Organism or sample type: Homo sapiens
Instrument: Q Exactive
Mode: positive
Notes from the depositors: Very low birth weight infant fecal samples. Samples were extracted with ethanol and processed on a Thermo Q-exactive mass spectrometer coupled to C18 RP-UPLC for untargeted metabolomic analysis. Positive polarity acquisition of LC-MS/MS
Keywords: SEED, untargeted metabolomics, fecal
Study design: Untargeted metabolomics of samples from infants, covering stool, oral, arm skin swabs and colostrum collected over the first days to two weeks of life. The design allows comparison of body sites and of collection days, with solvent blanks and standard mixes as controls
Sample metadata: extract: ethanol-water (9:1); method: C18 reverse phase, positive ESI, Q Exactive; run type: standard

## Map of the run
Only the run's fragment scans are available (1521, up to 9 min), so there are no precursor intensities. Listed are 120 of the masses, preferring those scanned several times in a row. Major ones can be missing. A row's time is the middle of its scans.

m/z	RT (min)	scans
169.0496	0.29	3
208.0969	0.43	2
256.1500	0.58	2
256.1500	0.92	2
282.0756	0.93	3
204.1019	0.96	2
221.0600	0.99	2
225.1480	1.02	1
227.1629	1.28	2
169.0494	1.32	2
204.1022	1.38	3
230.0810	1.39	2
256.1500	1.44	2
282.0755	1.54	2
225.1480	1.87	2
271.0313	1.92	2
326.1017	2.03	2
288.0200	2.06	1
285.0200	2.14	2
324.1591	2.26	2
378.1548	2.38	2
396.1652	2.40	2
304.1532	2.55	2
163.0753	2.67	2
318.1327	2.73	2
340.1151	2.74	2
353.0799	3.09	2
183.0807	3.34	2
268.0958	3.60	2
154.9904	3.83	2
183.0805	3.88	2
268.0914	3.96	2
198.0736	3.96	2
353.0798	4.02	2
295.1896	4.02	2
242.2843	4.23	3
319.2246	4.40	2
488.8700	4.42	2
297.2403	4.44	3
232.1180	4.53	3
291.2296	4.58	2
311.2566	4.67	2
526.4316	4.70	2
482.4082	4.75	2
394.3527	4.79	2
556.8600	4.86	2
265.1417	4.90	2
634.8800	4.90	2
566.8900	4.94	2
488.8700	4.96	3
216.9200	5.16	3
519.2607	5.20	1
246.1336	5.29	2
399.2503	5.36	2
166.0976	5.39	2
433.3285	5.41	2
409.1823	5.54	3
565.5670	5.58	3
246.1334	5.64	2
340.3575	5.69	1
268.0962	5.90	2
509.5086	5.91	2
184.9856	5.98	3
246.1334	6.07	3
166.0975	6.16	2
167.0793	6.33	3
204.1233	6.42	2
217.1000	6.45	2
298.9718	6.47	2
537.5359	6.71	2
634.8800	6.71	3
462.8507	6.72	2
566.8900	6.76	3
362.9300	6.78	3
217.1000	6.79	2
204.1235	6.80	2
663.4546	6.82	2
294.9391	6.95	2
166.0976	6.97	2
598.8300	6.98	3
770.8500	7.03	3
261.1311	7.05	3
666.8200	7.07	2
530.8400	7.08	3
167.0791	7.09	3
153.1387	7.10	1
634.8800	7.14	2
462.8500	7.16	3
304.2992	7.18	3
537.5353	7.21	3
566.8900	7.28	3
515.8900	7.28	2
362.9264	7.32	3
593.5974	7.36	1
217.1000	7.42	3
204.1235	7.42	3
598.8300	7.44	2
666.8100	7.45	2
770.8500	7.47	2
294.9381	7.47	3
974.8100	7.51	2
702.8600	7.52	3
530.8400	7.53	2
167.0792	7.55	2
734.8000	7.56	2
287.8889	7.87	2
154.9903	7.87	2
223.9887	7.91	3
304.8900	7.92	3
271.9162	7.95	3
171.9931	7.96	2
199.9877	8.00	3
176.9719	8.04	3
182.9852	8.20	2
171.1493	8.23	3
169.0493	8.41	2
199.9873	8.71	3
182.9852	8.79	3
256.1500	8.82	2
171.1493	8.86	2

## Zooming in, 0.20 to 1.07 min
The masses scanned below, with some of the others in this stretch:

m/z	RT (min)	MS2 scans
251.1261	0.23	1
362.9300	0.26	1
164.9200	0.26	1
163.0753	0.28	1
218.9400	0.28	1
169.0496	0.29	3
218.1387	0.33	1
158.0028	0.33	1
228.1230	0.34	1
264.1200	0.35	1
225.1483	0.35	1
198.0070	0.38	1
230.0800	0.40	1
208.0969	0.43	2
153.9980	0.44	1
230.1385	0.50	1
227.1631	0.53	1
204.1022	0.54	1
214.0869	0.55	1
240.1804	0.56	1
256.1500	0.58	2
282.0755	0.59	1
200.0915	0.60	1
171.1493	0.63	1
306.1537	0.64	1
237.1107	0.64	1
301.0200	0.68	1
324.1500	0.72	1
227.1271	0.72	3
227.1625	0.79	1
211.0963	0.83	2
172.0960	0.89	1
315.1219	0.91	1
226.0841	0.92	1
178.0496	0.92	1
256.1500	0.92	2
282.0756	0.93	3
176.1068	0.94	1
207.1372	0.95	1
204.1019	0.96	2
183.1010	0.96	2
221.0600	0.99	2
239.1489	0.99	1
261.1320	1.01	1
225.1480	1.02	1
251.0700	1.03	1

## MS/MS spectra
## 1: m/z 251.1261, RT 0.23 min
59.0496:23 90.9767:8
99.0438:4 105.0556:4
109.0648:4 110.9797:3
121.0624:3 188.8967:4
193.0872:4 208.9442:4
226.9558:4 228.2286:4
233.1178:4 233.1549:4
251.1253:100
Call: Ion formula probably C12H20NaO4+. A better scan would help confirm this.
Peak assignments: 59.0496 C3H7O+; 99.0438 C5H7O2+; 105.0556 C4H9O3+; 109.0648 C7H9O+; 121.0624 C6H10NaO+; 251.1253 C12H20NaO4+ (precursor)

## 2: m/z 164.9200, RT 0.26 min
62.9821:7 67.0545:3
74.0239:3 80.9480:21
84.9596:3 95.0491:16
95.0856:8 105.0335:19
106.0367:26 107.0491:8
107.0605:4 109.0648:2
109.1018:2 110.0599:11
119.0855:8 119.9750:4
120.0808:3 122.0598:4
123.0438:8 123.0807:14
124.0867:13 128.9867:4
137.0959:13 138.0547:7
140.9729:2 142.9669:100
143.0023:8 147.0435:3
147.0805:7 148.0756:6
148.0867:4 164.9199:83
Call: Formula: undetermined. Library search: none.

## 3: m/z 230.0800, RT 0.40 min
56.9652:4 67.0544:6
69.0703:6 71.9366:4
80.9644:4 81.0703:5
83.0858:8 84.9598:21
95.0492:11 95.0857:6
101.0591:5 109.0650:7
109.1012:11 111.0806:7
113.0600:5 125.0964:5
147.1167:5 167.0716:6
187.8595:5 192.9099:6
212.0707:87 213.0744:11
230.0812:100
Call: Ion C13H12NO3+, likely [M+H]+ of C13H11NO3; structure open. A better scan would help confirm this.
Peak assignments: 67.0544 C5H7+; 95.0492 C6H7O+; 109.0650 C7H9O+; 212.0707 C13H10NO2+ (loss of H2O); 230.0812 C13H12NO3+ (precursor)

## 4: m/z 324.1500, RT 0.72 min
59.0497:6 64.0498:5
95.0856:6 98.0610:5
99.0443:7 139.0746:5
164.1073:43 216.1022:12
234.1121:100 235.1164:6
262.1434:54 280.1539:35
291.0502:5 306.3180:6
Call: Low-mass fragments fit 95.0856 C7H11+, 59.0497 C3H7O+. Formula: undetermined. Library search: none.

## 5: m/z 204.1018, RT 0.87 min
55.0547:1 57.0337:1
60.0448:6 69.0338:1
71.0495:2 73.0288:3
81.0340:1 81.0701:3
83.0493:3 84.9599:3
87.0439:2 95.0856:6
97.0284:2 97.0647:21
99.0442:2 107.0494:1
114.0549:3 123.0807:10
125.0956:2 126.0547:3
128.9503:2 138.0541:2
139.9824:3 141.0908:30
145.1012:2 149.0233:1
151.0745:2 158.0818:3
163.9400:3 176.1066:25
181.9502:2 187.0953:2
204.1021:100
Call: Ion formula probably C12H14NO2+.
Peak assignments: 55.0547 C4H7+; 57.0337 C3H5O+; 60.0448 C2H6NO+; 69.0338 C4H5O+; 71.0495 C4H7O+; 73.0288 C3H5O2+; 81.0340 C5H5O+; 81.0701 C6H9+; 83.0493 C5H7O+; 87.0439 C4H7O2+; 95.0856 C7H11+; 97.0284 C5H5O2+; 97.0647 C6H9O+; 99.0442 C5H7O2+; 107.0494 C7H7O+ (loss of C5H7NO); 114.0549 C5H8NO2+ (loss of C7H6); 123.0807 C8H11O+ (loss of C4H3NO); 126.0547 C6H8NO2+ (loss of C6H6); 138.0541 C7H8NO2+ (loss of C5H6); 145.1012 C11H13+ (loss of CHNO2); 151.0745 C9H11O2+ (loss of C3H3N); 176.1066 C11H14NO+ (loss of CO); 204.1021 C12H14NO2+ (precursor)

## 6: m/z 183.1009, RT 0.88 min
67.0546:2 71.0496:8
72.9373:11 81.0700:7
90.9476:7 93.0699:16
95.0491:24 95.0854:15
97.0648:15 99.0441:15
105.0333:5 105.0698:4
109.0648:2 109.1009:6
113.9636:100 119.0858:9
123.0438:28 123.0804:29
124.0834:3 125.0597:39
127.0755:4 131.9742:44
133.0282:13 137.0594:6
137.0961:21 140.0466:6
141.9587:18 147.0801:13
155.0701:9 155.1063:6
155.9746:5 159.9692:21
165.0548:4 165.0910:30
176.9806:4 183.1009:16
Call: Ion formula probably C10H15O3+. A better scan would help confirm this.
Peak assignments: 71.0496 C4H7O+; 81.0700 C6H9+; 93.0699 C7H9+ (loss of C3H6O3); 95.0491 C6H7O+ (loss of C4H8O2); 95.0854 C7H11+ (loss of C3H4O3); 97.0648 C6H9O+ (loss of C4H6O2); 99.0441 C5H7O2+ (loss of C5H8O); 105.0333 C7H5O+; 109.1009 C8H13+ (loss of C2H2O3); 119.0858 C9H11+ (loss of CH2O2 + H2O); 123.0438 C7H7O2+ (loss of C3H8O); 123.0804 C8H11O+ (loss of C2H4O2); 125.0597 C7H9O2+ (loss of C3H6O); 137.0594 C8H9O2+ (loss of C2H6O); 137.0961 C9H13O+ (loss of CH2O2); 147.0801 C10H11O+ (loss of 2 H2O); 155.0701 C8H11O3+ (loss of C2H4); 155.1063 C9H15O2+ (loss of CO); 165.0910 C10H13O2+ (loss of H2O); 183.1009 C10H15O3+ (precursor)

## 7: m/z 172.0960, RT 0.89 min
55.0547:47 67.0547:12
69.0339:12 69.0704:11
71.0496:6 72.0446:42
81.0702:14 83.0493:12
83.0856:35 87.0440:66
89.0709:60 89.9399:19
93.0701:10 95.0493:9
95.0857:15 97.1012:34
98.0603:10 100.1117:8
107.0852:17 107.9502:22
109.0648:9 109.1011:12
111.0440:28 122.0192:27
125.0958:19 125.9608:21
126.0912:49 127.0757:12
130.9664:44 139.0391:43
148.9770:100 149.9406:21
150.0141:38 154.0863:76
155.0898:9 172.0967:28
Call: Ion C8H14NO3+, likely [M+H]+ of C8H13NO3; structure open.
Peak assignments: 55.0547 C4H7+; 67.0547 C5H7+; 69.0339 C4H5O+; 69.0704 C5H9+; 71.0496 C4H7O+; 72.0446 C3H6NO+; 81.0702 C6H9+ (loss of C2H5NO3); 83.0493 C5H7O+ (loss of C3H7NO2); 83.0856 C6H11+ (loss of C2H3NO3); 87.0440 C4H7O2+ (loss of C4H7NO); 93.0701 C7H9+ (loss of CH5NO3); 95.0493 C6H7O+ (loss of C2H7NO2); 95.0857 C7H11+ (loss of CH3NO3); 97.1012 C7H13+ (loss of CHNO3); 98.0603 C5H8NO+ (loss of C3H6O2); 100.1117 C6H14N+ (loss of C2O3); 109.0648 C7H9O+ (loss of CH5NO2); 111.0440 C6H7O2+ (loss of C2H7NO); 126.0912 C7H12NO+ (loss of CH2O2); 127.0757 C7H11O2+ (loss of CH3NO); 154.0863 C8H12NO2+ (loss of H2O); 172.0967 C8H14NO3+ (precursor)

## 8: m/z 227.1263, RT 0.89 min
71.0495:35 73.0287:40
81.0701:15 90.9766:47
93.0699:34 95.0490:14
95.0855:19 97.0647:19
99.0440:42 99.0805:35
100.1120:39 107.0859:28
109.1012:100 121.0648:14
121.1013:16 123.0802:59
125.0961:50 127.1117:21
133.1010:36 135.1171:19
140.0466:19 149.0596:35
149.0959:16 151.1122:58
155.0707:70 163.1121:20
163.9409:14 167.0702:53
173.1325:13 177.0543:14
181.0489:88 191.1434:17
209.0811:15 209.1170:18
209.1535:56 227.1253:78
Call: Low-mass fragments fit 173.1325 C13H17+, 163.1121 C11H15O+, 155.0707 C8H11O3+, 151.1122 C10H15O+, 135.1171 C10H15+, 133.1010 C10H13+, 121.1013 C9H13+, 109.1012 C8H13+, 107.0859 C8H11+, 95.0855 C7H11+, 93.0699 C7H9+, 81.0701 C6H9+, 73.0287 C3H5O2+. Formula: undetermined. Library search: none.

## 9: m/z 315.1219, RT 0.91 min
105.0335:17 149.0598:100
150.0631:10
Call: [M+H]+ of C18H18O5, probably Diethylene glycol dibenzoate, O=C(OCCOCCOC(=O)c1ccccc1)c1ccccc1.
Ranked candidates for C18H18O5 [M+H]+: Diethylene glycol dibenzoate, O=C(OCCOCCOC(=O)c1ccccc1)c1ccccc1: 0.84; not listed: 0.16
Peak assignments: 105.0335 C7H5O+ benzoyl; 149.0598 C9H9O2+ (piece *CCOC(=O)c1ccccc1)

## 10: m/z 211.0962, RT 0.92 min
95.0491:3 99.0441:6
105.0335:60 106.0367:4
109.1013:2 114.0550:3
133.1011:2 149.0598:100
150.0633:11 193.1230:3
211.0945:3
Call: Tentatively 2-(2-Hydroxyethoxy)ethyl benzoate, O=C(OCCOCCO)c1ccccc1 or a related isomer (C11H14O4, [M+H]+). Class: Benzene and substituted derivatives.
Ranked candidates for C11H14O4 [M+H]+: 2-(2-Hydroxyethoxy)ethyl benzoate, O=C(OCCOCCO)c1ccccc1: 0.44; not listed: 0.56
Peak assignments: 99.0441 C5H7O2+; 105.0335 C7H5O+; 149.0598 C9H9O2+ (loss of C2H6O2); 211.0945 C11H15O4+ (precursor)

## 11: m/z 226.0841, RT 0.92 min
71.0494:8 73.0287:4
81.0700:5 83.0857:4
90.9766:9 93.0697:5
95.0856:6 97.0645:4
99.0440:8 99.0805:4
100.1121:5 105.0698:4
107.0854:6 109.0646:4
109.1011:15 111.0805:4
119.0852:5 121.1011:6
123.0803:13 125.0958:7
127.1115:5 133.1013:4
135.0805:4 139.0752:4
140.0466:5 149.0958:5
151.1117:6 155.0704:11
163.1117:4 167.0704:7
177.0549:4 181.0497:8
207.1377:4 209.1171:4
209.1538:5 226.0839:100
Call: Low-mass fragments fit 133.1013 C10H13+, 119.0852 C9H11+, 107.0854 C8H11+, 105.0698 C8H9+, 100.1121 C6H14N+, 95.0856 C7H11+, 93.0697 C7H9+, 83.0857 C6H11+, 81.0700 C6H9+, 73.0287 C3H5O2+. Formula: undetermined. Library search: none.

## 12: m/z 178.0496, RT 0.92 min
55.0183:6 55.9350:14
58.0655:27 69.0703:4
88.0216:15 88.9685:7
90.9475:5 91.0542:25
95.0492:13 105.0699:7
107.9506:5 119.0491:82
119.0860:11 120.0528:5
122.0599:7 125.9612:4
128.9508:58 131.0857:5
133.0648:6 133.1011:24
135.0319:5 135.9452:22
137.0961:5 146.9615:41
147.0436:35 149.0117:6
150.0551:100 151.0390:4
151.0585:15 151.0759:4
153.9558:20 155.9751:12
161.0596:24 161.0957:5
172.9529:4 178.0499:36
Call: Ion formula probably C9H8NO3+.

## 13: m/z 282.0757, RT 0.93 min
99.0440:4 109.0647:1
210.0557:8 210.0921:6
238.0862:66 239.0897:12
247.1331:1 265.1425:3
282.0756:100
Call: Ion C16H12NO4+, likely [M+H]+ of C16H11NO4; structure open.
Peak assignments: 210.0557 C13H8NO2+ (loss of C3H4O2); 210.0921 C14H12NO+ (loss of C2O3); 238.0862 C15H12NO2+ (loss of CO2); 282.0756 C16H12NO4+ (precursor)

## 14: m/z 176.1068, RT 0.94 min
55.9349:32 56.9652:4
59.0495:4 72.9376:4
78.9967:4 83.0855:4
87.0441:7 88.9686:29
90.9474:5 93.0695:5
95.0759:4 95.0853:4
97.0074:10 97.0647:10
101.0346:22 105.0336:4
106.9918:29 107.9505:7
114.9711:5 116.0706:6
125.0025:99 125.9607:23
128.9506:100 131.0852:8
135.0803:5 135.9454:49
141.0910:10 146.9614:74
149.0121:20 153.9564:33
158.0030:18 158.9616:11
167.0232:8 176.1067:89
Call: Ion formula probably C11H14NO+. This ion alone may not settle the call. Much of the strong signal is not assigned to this ion.

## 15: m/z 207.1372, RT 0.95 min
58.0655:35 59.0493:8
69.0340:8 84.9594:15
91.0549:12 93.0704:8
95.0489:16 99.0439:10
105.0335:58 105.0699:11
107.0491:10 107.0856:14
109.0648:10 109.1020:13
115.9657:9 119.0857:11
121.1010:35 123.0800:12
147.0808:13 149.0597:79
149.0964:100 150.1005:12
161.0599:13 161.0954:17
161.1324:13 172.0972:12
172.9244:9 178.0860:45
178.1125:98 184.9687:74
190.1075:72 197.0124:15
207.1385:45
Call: Ion formula probably C13H19O2+. A better scan would help confirm this.
Ranked candidates for C13H18O2 [M+H]+: 4-Oxo-b-ionone, CC(=O)C=CC1=C(C)C(=O)CCC1(C)C: 0.10; not listed: 0.90
Peak assignments: 59.0493 C3H7O+; 69.0340 C4H5O+; 91.0549 C7H7+; 93.0704 C7H9+; 95.0489 C6H7O+; 99.0439 C5H7O2+; 105.0335 C7H5O+; 105.0699 C8H9+; 107.0491 C7H7O+; 107.0856 C8H11+; 109.0648 C7H9O+ (loss of C6H10O); 109.1020 C8H13+ (loss of C5H6O2); 119.0857 C9H11+ (loss of C4H8O2); 121.1010 C9H13+ (loss of C4H6O2); 123.0800 C8H11O+ (loss of C5H8O); 147.0808 C10H11O+ (loss of C3H8O); 149.0597 C9H9O2+ (loss of C4H10); 149.0964 C10H13O+ (loss of C3H6O); 161.0954 C11H13O+ (loss of C2H6O); 161.1324 C12H17+ (loss of CH2O2); 207.1385 C13H19O2+ (precursor)

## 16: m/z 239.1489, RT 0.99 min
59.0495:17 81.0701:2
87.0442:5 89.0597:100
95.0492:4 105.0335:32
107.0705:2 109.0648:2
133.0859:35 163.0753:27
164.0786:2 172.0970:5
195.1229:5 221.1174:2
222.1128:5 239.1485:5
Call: Likely pentaethylene glycol, OCCOCCOCCOCCOCCO or a close isomer (C10H22O6, [M+H]+). Class: Organooxygen compounds.
Ranked candidates for C10H22O6 [M+H]+: pentaethylene glycol, OCCOCCOCCOCCOCCO: 0.45; not listed: 0.55
Peak assignments: 59.0495 C3H7O+; 87.0442 C4H7O2+; 89.0597 C4H9O2+; 105.0335 C7H5O+; 133.0859 C6H13O3+; 195.1229 C8H19O5+ (loss of C2H4O); 239.1485 C10H23O6+ (precursor)

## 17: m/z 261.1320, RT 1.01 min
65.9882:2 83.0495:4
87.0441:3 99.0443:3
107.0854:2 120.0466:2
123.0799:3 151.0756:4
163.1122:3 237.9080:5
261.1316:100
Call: Appears at about the same time as scan 16, and together they fit one molecule, C10H22O6, as [M+H]+ there and [M+Na]+ here. The ion is then C10H22NaO6+.
Peak assignments: 83.0495 C5H7O+; 87.0441 C4H7O2+; 99.0443 C5H7O2+; 107.0854 C8H11+; 123.0799 C8H11O+; 151.0756 C9H11O2+; 261.1316 C10H22NaO6+ (precursor)

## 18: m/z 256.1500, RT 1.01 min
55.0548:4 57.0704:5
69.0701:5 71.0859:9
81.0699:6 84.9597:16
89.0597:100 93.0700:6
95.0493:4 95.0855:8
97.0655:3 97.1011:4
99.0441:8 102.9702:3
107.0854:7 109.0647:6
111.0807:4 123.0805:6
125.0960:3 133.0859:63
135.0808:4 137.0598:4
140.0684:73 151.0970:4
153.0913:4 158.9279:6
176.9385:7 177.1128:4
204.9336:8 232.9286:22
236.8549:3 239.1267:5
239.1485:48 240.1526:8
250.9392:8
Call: Low-mass fragments fit 89.0597 C4H9O2+, 71.0859 C5H11+, 69.0701 C5H9+. Possible markers: 89.0597 (polyethylene glycol unit). Formula: undetermined. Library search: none.

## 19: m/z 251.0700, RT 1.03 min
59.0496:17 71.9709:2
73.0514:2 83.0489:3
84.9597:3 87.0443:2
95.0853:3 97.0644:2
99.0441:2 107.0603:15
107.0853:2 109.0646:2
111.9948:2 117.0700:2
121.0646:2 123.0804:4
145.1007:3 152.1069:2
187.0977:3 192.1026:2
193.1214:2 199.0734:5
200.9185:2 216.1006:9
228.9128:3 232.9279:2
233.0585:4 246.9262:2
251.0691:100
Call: Ion formula probably C16H11O3+. The call may need more than this one scan.

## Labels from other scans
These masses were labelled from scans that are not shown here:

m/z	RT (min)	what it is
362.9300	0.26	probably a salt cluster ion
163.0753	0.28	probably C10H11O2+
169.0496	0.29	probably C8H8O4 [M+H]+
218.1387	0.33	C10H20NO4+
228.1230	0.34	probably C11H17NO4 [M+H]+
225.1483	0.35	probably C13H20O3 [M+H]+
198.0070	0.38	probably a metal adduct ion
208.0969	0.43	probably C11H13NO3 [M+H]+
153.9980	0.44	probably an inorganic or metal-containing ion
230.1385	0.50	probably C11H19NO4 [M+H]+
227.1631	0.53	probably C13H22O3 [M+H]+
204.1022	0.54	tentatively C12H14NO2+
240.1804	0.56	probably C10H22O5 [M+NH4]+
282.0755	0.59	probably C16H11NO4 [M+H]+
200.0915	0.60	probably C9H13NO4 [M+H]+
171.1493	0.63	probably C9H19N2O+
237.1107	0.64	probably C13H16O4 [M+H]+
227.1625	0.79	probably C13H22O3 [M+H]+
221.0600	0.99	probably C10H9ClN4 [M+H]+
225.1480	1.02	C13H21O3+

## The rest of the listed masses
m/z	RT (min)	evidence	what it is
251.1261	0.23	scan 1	tentatively C12H20NaO4+
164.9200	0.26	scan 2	unknown
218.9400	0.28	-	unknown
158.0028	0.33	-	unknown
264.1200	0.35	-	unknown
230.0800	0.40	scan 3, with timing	probably C13H11NO3 [M+H]+, though it may just be [M+Na]+ of the molecule that gives 208.0969 (C11H13NO3)
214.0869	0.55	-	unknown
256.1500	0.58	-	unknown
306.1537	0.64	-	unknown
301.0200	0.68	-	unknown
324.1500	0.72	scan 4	unknown
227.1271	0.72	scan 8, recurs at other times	unknown (perhaps background, or a peak's tail)
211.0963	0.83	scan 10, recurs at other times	tentatively 2-(2-Hydroxyethoxy)ethyl benzoate or an isomer, C11H14O4 [M+H]+, usually a lab contaminant (perhaps background, or a peak's tail)
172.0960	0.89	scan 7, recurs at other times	probably C8H13NO3 [M+H]+ (perhaps background, or a peak's tail)
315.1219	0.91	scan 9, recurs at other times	likely Diethylene glycol dibenzoate, C18H18O5 [M+H]+, usually a lab contaminant (perhaps background, or a peak's tail)
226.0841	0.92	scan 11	unknown
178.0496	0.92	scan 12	tentatively C9H8NO3+
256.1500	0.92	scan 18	unknown
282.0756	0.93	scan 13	probably C16H11NO4 [M+H]+
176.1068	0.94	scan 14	tentatively C11H14NO+ (the spectrum may be mixed)
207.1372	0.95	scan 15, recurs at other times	tentatively C13H19O2+ (perhaps background, or a peak's tail)
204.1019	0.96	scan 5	tentatively C12H14NO2+
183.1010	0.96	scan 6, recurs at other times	tentatively C10H15O3+ (perhaps background, or a peak's tail)
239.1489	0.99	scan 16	likely pentaethylene glycol or an isomer, C10H22O6 [M+H]+, usually a lab contaminant
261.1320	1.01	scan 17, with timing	probably [M+Na]+ of the molecule that gives 239.1489 (likely pentaethylene glycol or an isomer), usually a lab contaminant
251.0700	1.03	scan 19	tentatively C16H11O3+

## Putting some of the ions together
- At 0.99 min, 2 masses probably come from one molecule, likely pentaethylene glycol or an isomer (C10H22O6), usually a lab contaminant: 239.1489 [M+H]+ and 261.1320 [M+Na]+.